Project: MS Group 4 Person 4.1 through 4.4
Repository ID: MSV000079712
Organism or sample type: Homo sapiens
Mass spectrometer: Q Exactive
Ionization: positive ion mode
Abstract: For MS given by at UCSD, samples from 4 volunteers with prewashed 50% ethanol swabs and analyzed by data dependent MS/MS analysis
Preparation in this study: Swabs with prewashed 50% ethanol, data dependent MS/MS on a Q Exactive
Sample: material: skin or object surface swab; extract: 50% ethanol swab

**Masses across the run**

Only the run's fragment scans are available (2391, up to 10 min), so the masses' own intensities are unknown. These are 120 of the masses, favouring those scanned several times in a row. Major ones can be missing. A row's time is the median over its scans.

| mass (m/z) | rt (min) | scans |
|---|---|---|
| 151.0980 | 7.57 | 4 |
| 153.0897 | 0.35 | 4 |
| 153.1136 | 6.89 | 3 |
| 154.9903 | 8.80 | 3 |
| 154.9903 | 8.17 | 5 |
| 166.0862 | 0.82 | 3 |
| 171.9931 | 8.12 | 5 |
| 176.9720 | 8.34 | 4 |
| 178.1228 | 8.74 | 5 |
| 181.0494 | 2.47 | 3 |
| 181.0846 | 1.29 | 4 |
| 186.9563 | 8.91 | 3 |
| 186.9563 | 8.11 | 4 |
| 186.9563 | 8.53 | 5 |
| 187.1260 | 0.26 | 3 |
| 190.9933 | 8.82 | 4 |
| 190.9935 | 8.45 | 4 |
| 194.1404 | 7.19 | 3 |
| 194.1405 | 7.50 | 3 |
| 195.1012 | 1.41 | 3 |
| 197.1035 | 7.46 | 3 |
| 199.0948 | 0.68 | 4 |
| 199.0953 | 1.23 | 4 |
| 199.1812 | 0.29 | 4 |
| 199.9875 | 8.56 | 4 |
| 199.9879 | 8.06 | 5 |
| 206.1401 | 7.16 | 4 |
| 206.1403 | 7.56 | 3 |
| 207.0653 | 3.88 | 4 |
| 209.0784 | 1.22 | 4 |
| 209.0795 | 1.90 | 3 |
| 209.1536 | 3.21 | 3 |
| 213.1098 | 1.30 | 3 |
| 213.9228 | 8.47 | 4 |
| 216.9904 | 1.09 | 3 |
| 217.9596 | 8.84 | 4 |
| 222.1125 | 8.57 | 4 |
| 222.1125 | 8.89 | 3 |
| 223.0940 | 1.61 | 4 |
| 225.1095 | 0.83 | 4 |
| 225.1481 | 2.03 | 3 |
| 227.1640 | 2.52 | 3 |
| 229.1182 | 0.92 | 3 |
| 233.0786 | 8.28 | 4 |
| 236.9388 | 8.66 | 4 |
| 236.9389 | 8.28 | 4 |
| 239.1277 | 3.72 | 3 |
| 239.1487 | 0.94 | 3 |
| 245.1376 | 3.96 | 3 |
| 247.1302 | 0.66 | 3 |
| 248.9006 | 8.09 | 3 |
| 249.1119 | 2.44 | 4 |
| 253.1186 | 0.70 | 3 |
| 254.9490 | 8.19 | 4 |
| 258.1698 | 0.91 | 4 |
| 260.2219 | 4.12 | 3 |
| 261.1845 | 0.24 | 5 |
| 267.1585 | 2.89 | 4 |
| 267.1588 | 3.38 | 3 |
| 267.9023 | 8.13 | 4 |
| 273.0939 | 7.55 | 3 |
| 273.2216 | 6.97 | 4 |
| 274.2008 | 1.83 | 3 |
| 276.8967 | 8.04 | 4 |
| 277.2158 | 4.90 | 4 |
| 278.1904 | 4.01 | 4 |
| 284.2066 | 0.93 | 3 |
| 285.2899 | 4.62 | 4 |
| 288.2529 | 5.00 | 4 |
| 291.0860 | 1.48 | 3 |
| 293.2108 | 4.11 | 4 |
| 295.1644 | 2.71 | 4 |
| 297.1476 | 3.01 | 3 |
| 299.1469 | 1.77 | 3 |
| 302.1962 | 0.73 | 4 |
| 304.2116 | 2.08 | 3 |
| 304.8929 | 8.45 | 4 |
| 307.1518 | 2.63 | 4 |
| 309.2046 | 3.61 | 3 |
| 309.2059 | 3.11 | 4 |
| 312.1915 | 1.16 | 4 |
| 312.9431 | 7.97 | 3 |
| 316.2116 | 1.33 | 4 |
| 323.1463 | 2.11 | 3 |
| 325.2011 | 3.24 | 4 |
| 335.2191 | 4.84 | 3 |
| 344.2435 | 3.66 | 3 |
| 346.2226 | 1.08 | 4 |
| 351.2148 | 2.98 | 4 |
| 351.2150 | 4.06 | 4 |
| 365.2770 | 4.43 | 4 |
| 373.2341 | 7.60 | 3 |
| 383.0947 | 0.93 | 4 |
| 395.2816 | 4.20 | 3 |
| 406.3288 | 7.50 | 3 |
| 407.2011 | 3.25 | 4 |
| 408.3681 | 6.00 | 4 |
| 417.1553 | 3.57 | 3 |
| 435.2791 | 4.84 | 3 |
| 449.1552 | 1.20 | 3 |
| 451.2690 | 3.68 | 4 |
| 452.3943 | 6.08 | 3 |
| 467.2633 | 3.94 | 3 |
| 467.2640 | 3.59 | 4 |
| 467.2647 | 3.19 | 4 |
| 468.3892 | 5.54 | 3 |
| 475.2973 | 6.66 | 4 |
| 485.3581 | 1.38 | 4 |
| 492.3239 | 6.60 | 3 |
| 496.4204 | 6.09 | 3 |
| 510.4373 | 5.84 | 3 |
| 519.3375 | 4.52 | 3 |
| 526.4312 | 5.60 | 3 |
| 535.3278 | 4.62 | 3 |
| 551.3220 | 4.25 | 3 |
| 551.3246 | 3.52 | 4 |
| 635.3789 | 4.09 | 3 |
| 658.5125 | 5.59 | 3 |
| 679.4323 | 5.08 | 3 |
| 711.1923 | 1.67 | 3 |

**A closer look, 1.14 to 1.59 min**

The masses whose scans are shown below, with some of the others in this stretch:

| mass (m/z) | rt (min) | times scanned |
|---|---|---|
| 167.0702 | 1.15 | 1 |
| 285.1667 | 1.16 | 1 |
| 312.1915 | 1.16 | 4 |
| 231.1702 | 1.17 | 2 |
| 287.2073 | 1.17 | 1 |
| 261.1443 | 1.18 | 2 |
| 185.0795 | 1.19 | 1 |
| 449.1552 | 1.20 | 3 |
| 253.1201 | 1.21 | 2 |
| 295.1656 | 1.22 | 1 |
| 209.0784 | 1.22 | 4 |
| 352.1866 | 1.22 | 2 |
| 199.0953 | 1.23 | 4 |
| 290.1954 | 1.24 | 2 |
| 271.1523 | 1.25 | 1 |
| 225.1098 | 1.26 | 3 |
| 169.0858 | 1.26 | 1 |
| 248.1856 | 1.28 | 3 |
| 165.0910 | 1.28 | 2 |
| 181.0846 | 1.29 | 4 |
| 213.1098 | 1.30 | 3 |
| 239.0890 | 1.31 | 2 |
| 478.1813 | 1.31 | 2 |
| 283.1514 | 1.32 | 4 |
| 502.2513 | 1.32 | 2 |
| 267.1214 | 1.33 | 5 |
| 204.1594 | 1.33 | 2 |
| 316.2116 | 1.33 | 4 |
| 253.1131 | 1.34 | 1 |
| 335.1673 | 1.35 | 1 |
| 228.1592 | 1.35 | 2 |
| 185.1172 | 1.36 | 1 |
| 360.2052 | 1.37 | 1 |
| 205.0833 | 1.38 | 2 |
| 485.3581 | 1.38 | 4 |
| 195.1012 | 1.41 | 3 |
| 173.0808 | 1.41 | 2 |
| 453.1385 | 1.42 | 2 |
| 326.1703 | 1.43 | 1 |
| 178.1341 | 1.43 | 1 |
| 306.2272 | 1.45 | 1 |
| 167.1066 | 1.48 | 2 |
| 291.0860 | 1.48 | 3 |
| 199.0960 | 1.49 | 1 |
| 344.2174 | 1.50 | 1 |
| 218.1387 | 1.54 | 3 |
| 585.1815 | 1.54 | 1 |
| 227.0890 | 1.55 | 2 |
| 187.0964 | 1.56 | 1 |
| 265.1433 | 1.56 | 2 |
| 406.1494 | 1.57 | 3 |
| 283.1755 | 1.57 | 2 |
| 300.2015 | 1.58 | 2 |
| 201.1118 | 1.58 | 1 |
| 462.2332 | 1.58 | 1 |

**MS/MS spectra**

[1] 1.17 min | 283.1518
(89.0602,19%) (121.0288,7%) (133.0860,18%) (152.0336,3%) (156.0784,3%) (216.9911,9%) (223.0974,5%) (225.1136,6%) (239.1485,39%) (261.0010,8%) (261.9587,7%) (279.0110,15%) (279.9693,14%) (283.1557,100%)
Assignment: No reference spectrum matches. No formula scored well. Low-mass fragments fit 133.0860 C6H13O3+, 89.0602 C4H9O2+. Possible markers: 133.0860 (polyethylene glycol unit), 89.0602 (polyethylene glycol unit).

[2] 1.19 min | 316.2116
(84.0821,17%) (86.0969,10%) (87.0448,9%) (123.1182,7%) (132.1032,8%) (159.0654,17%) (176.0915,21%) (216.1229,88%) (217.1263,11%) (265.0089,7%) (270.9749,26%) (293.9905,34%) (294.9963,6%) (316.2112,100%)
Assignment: C16H30NO5+; most likely C16H29NO5 as [M+H]+. No structure assigned. Confidence 0.86.
Peak assignments:
86.0969 C5H12N+
87.0448 C4H7O2+
159.0654 C7H11O4+
176.0915 C7H14NO4+
216.1229 C10H18NO4+
316.2112 C16H30NO5+ precursor
Chance of each structure for C16H29NO5 [M+H]+:
COC(=O)CCC(=O)OCCN1C(C)(C)CC(O)CC1(C)C (0.38)
C=C(CC(=O)OC)OOCCN1C(C)(C)CC(O)CC1(C)C (0.25)
none of these (0.37)

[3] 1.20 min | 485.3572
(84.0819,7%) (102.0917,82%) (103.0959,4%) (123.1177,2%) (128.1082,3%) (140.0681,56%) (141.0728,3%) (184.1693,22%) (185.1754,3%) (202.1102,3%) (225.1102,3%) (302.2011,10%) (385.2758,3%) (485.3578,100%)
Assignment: Tentative composition C26H49N2O6+. This scan alone may not settle the call. Confidence 0.69.
Peak assignments:
84.0819 C5H10N+
102.0917 C5H12NO+
184.1693 C11H22NO+
485.3578 C26H49N2O6+ precursor
Chance of each structure for C26H48N2O6 [M+H]+:
CC1(C)CC(OC(=O)CCC(=O)OC2CC(C)(C)N(CCO)C(C)(C)C2)CC(C)(C)N1CCO (0.44)
none of these (0.56)

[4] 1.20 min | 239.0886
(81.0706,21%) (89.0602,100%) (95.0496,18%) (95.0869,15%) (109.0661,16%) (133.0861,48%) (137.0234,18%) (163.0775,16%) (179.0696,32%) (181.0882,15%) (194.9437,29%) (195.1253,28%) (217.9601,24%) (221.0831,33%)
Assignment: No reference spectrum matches. No formula scored well. Low-mass fragments fit 133.0861 C6H13O3+, 95.0496 C6H7O+, 89.0602 C4H9O2+, 81.0706 C6H9+. Possible markers: 133.0861 (polyethylene glycol unit), 89.0602 (polyethylene glycol unit).

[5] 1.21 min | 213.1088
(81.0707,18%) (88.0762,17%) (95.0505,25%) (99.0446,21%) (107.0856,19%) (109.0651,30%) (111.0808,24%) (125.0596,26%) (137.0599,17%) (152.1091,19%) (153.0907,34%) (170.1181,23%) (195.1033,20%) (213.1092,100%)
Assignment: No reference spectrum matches. No formula scored well.

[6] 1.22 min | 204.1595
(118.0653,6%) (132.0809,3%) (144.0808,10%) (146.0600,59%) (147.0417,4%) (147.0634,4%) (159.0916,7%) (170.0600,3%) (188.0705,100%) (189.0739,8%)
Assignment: Tentative composition C10H22NO3+. This spectrum alone may not be enough to confirm it. Some main peaks are unassigned, so the spectrum may be mixed.

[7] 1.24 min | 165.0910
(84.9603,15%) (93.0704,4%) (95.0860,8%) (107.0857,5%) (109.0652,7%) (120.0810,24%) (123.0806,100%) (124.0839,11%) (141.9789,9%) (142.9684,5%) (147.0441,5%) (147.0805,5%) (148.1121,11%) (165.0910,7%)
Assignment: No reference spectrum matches. Ranked ion formulas (unconfirmed): C10H13O2+, score 0.65. Under C10H13O2+: assigned ions: 147.0805 C10H11O+, 123.0806 C8H11O+, 109.0652 C7H9O+, 107.0857 C8H11+, 95.0860 C7H11+, 93.0704 C7H9+. Losses from the precursor: C2H2O to 123.0806.

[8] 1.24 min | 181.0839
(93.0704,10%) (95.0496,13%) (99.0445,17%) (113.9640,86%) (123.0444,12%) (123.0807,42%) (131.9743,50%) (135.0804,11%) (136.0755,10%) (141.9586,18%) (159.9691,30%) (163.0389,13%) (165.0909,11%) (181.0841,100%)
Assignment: Tentative composition C8H14NaO3+. This spectrum alone may not be enough to confirm it. Some main peaks are unassigned, so the spectrum may be mixed.

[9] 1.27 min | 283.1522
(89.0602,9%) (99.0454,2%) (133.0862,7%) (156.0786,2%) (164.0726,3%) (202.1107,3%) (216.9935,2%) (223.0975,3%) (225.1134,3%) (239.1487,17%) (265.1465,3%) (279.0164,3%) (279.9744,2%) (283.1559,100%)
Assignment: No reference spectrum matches. No formula scored well. Low-mass fragments fit 133.0862 C6H13O3+, 89.0602 C4H9O2+. Possible markers: 133.0862 (polyethylene glycol unit), 89.0602 (polyethylene glycol unit).

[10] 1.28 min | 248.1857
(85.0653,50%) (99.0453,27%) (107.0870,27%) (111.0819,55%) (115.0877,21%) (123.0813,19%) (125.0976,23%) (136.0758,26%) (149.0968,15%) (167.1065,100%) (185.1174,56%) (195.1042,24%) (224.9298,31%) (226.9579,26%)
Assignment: Tentative composition C12H26NO4+. Confidence 0.85.
Peak assignments:
85.0653 C5H9O+
123.0813 C8H11O+
149.0968 C10H13O+
167.1065 C10H15O2+
185.1174 C10H17O3+

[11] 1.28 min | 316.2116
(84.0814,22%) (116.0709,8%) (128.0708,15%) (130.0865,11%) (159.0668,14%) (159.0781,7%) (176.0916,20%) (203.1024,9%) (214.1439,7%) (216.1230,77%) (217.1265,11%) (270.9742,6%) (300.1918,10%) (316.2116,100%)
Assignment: C16H30NO5+; most likely C16H29NO5 as [M+H]+. No structure assigned. This scan alone may not settle the call. Confidence 0.80.
Peak assignments:
84.0814 C5H10N+
116.0709 C5H10NO2+
128.0708 C6H10NO2+
130.0865 C6H12NO2+
176.0916 C7H14NO4+
214.1439 C11H20NO3+
216.1230 C10H18NO4+
316.2116 C16H30NO5+ precursor
Chance of each structure for C16H29NO5 [M+H]+:
COC(=O)CCC(=O)OCCN1C(C)(C)CC(O)CC1(C)C (0.31)
C=C(CC(=O)OC)OOCCN1C(C)(C)CC(O)CC1(C)C (0.20)
none of these (0.49)

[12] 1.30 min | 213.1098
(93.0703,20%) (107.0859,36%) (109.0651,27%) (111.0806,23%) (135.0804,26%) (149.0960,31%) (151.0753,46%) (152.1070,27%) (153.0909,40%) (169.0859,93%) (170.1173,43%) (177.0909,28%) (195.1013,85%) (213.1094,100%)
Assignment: Tentative composition C9H18NaO4+. This spectrum alone may not be enough to confirm it.

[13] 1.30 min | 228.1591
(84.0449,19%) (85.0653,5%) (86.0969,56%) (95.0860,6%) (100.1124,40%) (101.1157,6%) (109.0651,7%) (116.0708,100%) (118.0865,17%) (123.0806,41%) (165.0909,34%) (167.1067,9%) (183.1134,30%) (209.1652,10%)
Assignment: C12H22NO3+; most likely C12H21NO3 as [M+H]+. No structure assigned. Confidence 0.75.
Peak assignments:
84.0449 C4H6NO+
85.0653 C5H9O+
86.0969 C5H12N+
95.0860 C7H11+
100.1124 C6H14N+
109.0651 C7H9O+
116.0708 C5H10NO2+
118.0865 C5H12NO2+
123.0806 C8H11O+
165.0909 C10H13O2+
167.1067 C10H15O2+ loss of C2H7NO

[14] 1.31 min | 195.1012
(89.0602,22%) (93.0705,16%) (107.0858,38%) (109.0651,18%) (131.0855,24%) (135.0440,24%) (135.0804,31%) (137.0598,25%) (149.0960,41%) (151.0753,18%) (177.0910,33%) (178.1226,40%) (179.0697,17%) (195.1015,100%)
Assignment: C11H15O3+; most likely C11H14O3 as [M+H]+. No structure assigned. Confidence 0.86.
Peak assignments:
93.0705 C7H9+
107.0858 C8H11+ loss of C3H4O3
109.0651 C7H9O+ loss of C4H6O2
131.0855 C10H11+ loss of CH2O2 + H2O
135.0440 C8H7O2+ loss of C3H8O
135.0804 C9H11O+ loss of C2H4O2
137.0598 C8H9O2+ loss of C3H6O
149.0960 C10H13O+ loss of CH2O2
151.0753 C9H11O2+ loss of C2H4O
177.0910 C11H13O2+ loss of H2O
179.0697 C10H11O3+ loss of CH4
195.1015 C11H15O3+ precursor

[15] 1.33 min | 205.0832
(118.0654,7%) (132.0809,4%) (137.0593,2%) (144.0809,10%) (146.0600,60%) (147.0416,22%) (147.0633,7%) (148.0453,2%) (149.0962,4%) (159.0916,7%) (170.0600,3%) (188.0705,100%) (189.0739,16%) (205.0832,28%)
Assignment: Tentative composition C10H14NaO3+. Some main peaks are unassigned, so the spectrum may be mixed.

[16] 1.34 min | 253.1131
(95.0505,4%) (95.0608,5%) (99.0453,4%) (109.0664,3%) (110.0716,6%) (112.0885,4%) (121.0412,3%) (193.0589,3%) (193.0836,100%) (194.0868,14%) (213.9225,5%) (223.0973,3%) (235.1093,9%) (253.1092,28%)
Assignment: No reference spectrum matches. No formula scored well. Low-mass fragments fit 110.0716 C5H8N3+, 95.0608 C5H7N2+.

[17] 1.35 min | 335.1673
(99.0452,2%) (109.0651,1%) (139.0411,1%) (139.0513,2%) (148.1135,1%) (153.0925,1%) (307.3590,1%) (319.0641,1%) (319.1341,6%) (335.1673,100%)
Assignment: Ion formula C13H28NaO8+; adduct and structure open. This ion alone may not settle the call.

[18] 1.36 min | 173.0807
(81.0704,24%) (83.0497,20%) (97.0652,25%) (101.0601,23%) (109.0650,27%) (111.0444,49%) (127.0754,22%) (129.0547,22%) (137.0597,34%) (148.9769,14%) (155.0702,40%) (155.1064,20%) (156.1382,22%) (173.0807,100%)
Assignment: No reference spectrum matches. No formula scored well. Losses from the precursor: H2O to 155.0702, 2 H2O to 137.0597, CH2O2 to 127.0754, CH2O2 + H2O to 109.0650. Low-mass fragments fit 129.0547 C6H9O3+, 127.0754 C7H11O2+, 111.0444 C6H7O2+, 109.0650 C7H9O+, 101.0601 C5H9O2+, 97.0652 C6H9O+, 83.0497 C5H7O+, 81.0704 C6H9+.

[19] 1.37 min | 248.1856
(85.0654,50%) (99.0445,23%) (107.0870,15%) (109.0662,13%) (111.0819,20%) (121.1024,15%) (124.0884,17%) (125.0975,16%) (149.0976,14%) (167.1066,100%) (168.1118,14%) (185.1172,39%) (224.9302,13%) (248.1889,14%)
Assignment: C12H26NO4+; most likely C12H22O4 as [M+NH4]+. No structure assigned. Confidence 0.83.
Peak assignments:
85.0654 C5H9O+
99.0445 C5H7O2+
167.1066 C10H15O2+
185.1172 C10H17O3+
248.1889 C12H26NO4+ precursor

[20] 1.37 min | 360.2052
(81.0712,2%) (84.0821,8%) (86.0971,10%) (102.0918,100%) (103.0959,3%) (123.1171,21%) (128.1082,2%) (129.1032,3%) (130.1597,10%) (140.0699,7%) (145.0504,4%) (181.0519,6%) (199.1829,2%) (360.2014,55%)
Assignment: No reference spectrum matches. No formula scored well. Low-mass fragments fit 130.1597 C8H20N+, 123.1171 C9H15+, 102.0918 C5H12NO+, 86.0971 C5H12N+.

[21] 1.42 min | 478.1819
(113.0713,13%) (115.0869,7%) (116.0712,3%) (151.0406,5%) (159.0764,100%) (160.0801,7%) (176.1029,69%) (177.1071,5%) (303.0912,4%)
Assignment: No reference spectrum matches. No formula scored well. Low-mass fragments fit 159.0764 C6H11N2O3+, 115.0869 C5H11N2O+, 113.0713 C5H9N2O+.

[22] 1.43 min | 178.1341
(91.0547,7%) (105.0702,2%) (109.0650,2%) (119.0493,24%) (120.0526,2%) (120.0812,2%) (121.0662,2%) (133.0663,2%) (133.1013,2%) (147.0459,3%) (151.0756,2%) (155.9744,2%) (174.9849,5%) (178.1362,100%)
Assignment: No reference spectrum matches. No formula scored well. Low-mass fragments fit 133.1013 C10H13+, 120.0812 C8H10N+, 109.0650 C7H9O+, 105.0702 C8H9+, 91.0547 C7H7+. Possible markers: 91.0547 (benzyl or tropylium).

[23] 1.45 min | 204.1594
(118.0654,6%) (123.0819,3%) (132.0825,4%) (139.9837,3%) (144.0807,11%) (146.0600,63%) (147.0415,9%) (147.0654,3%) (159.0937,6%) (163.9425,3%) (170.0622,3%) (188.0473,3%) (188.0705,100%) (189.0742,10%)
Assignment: Tentative composition C10H22NO3+. This spectrum alone may not be enough to confirm it. Some main peaks are unassigned, so the spectrum may be mixed.

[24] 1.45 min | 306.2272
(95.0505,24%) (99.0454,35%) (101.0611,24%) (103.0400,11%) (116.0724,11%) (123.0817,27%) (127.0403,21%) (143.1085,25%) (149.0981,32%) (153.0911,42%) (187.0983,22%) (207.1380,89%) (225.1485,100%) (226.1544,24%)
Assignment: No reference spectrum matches. No formula scored well.

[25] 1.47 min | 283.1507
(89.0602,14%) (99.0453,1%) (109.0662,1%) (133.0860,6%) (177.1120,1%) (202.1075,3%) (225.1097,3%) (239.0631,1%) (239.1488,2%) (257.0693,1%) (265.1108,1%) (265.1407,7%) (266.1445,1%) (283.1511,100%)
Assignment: Tentative composition C13H24NaO5+. This scan alone may not settle the call. Confidence 0.82.
Peak assignments:
89.0602 C4H9O2+
133.0860 C6H13O3+
177.1120 C8H17O4+
225.1097 C10H18NaO4+ loss of C3H6O
265.1407 C13H22NaO4+ loss of H2O
283.1511 C13H24NaO5+ precursor

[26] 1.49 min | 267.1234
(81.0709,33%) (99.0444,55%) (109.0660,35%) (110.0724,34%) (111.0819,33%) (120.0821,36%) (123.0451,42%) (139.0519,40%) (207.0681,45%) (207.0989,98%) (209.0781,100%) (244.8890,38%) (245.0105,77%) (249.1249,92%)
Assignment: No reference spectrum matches. No formula scored well. Low-mass fragments fit 99.0444 C5H7O2+.

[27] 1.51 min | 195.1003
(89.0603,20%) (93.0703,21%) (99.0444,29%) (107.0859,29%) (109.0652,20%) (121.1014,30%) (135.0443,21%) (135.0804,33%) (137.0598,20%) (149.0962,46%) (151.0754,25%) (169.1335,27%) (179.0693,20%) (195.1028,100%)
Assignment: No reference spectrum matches. No formula scored well. Losses from the precursor: CH2O2 to 149.0962, C2H4O2 to 135.0804, C2H2O3 to 121.1014. Low-mass fragments fit 149.0962 C10H13O+, 135.0804 C9H11O+, 121.1014 C9H13+, 109.0652 C7H9O+, 107.0859 C8H11+, 99.0444 C5H7O2+, 93.0703 C7H9+, 89.0603 C4H9O2+. Possible markers: 89.0603 (polyethylene glycol unit).

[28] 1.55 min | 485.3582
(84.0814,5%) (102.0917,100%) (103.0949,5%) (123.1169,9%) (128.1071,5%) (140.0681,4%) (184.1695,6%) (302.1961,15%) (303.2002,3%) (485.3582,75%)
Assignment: [M+H]+ of C26H48N2O6, probably CC1(C)CC(OC(=O)CCC(=O)OC2CC(C)(C)N(CCO)C(C)(C)C2)CC(C)(C)N1CCO. Confidence 0.72. Class: Piperidines.
Peak assignments:
84.0814 C5H10N+ tetrahydropyridinium (piperidine type)
102.0917 C5H12NO+
123.1169 C9H15+
128.1071 C7H14NO+
184.1695 C11H22NO+
302.1961 C15H28NO5+
485.3582 C26H49N2O6+ precursor
Chance of each structure for C26H48N2O6 [M+H]+:
CC1(C)CC(OC(=O)CCC(=O)OC2CC(C)(C)N(CCO)C(C)(C)C2)CC(C)(C)N1CCO (0.72)
CCON1C(C)(C)CC(OC(=O)CCC(=O)OC2CC(C)(C)N(OCC)C(C)(C)C2)CC1(C)C (0.04)
none of these (0.24)

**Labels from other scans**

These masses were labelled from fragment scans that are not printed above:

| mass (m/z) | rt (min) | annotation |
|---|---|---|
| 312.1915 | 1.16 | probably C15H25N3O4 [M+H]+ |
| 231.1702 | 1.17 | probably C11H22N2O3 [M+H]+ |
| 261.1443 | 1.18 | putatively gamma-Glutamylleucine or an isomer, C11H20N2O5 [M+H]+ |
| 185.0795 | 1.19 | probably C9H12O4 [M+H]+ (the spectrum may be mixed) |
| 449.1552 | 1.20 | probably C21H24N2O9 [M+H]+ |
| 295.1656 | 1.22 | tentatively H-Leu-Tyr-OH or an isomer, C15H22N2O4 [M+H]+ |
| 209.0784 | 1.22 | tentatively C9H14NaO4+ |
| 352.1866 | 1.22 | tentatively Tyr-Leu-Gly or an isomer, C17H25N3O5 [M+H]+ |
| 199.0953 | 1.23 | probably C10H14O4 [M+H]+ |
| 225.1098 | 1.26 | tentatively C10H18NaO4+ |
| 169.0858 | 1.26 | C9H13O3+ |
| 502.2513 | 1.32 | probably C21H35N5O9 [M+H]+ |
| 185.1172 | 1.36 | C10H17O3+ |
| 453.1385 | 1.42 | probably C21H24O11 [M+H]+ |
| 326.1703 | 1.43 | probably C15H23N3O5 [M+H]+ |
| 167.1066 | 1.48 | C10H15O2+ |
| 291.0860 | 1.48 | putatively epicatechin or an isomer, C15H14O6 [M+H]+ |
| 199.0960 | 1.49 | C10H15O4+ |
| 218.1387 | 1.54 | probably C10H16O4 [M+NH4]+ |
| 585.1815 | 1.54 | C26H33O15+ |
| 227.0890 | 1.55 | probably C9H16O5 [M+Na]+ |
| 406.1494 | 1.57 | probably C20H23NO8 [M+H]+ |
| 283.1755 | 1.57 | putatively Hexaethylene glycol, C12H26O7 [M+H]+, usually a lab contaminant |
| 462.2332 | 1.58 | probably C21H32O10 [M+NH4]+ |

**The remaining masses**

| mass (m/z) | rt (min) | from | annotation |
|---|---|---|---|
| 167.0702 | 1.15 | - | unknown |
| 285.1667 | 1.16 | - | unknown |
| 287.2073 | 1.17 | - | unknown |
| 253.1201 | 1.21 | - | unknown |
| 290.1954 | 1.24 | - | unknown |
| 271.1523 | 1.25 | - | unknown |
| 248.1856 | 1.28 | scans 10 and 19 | probably C12H22O4 [M+NH4]+ |
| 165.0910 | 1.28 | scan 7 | unknown |
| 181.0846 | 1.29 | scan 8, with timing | tentatively C8H14NaO3+ (the spectrum may be mixed), though it may just be [M+H-H2O]+ of the molecule that gives 199.0953 (C10H14O4) |
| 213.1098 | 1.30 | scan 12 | tentatively C9H18NaO4+ |
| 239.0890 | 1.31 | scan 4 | unknown |
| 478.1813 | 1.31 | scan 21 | unknown |
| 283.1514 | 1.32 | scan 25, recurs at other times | tentatively C13H24NaO5+ (perhaps background, or a peak's tail) |
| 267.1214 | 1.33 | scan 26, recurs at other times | unknown (perhaps background, or a peak's tail) |
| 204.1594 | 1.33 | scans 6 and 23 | tentatively C10H22NO3+ (the spectrum may be mixed) |
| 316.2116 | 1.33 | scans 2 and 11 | probably C16H29NO5 [M+H]+ |
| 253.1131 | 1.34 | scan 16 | unknown |
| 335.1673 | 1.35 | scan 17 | probably C13H28NaO8+ |
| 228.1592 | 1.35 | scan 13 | probably C12H21NO3 [M+H]+ |
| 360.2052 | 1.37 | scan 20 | unknown |
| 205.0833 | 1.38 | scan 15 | tentatively C10H14NaO3+ (the spectrum may be mixed) |
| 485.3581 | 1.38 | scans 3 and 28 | likely CC1(C)CC(OC(=O)CCC(=O)OC2CC(C)(C)N(CCO)C(C)(C)C2)CC(C)(C)N1CCO, C26H48N2O6 [M+H]+, usually a lab contaminant |
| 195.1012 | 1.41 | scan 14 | probably C11H14O3 [M+H]+ |
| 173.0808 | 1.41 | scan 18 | unknown |
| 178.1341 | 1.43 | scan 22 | unknown |
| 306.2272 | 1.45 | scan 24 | unknown |
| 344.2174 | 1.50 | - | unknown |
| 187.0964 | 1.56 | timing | probably [M+H-H2O]+ of the molecule that gives 227.0890 (C9H16O5) |
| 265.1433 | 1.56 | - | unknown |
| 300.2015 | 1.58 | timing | probably [M+NH4]+ of the molecule that gives 283.1755 (putatively Hexaethylene glycol), usually a lab contaminant |
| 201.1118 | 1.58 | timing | probably [M+H]+ of the molecule that gives 218.1387 (C10H16O4) |

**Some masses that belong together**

- At 1.54 min, 2 masses probably come from one molecule, C10H16O4: 218.1387 [M+NH4]+ and 201.1118 [M+H]+.
- At 1.55 min, 2 masses probably come from one molecule, C9H16O5: 227.0890 [M+Na]+ and 187.0964 [M+H-H2O]+.
- At 1.57 min, 2 masses probably come from one molecule, putatively Hexaethylene glycol (C12H26O7), usually a lab contaminant: 283.1755 [M+H]+ and 300.2015 [M+NH4]+.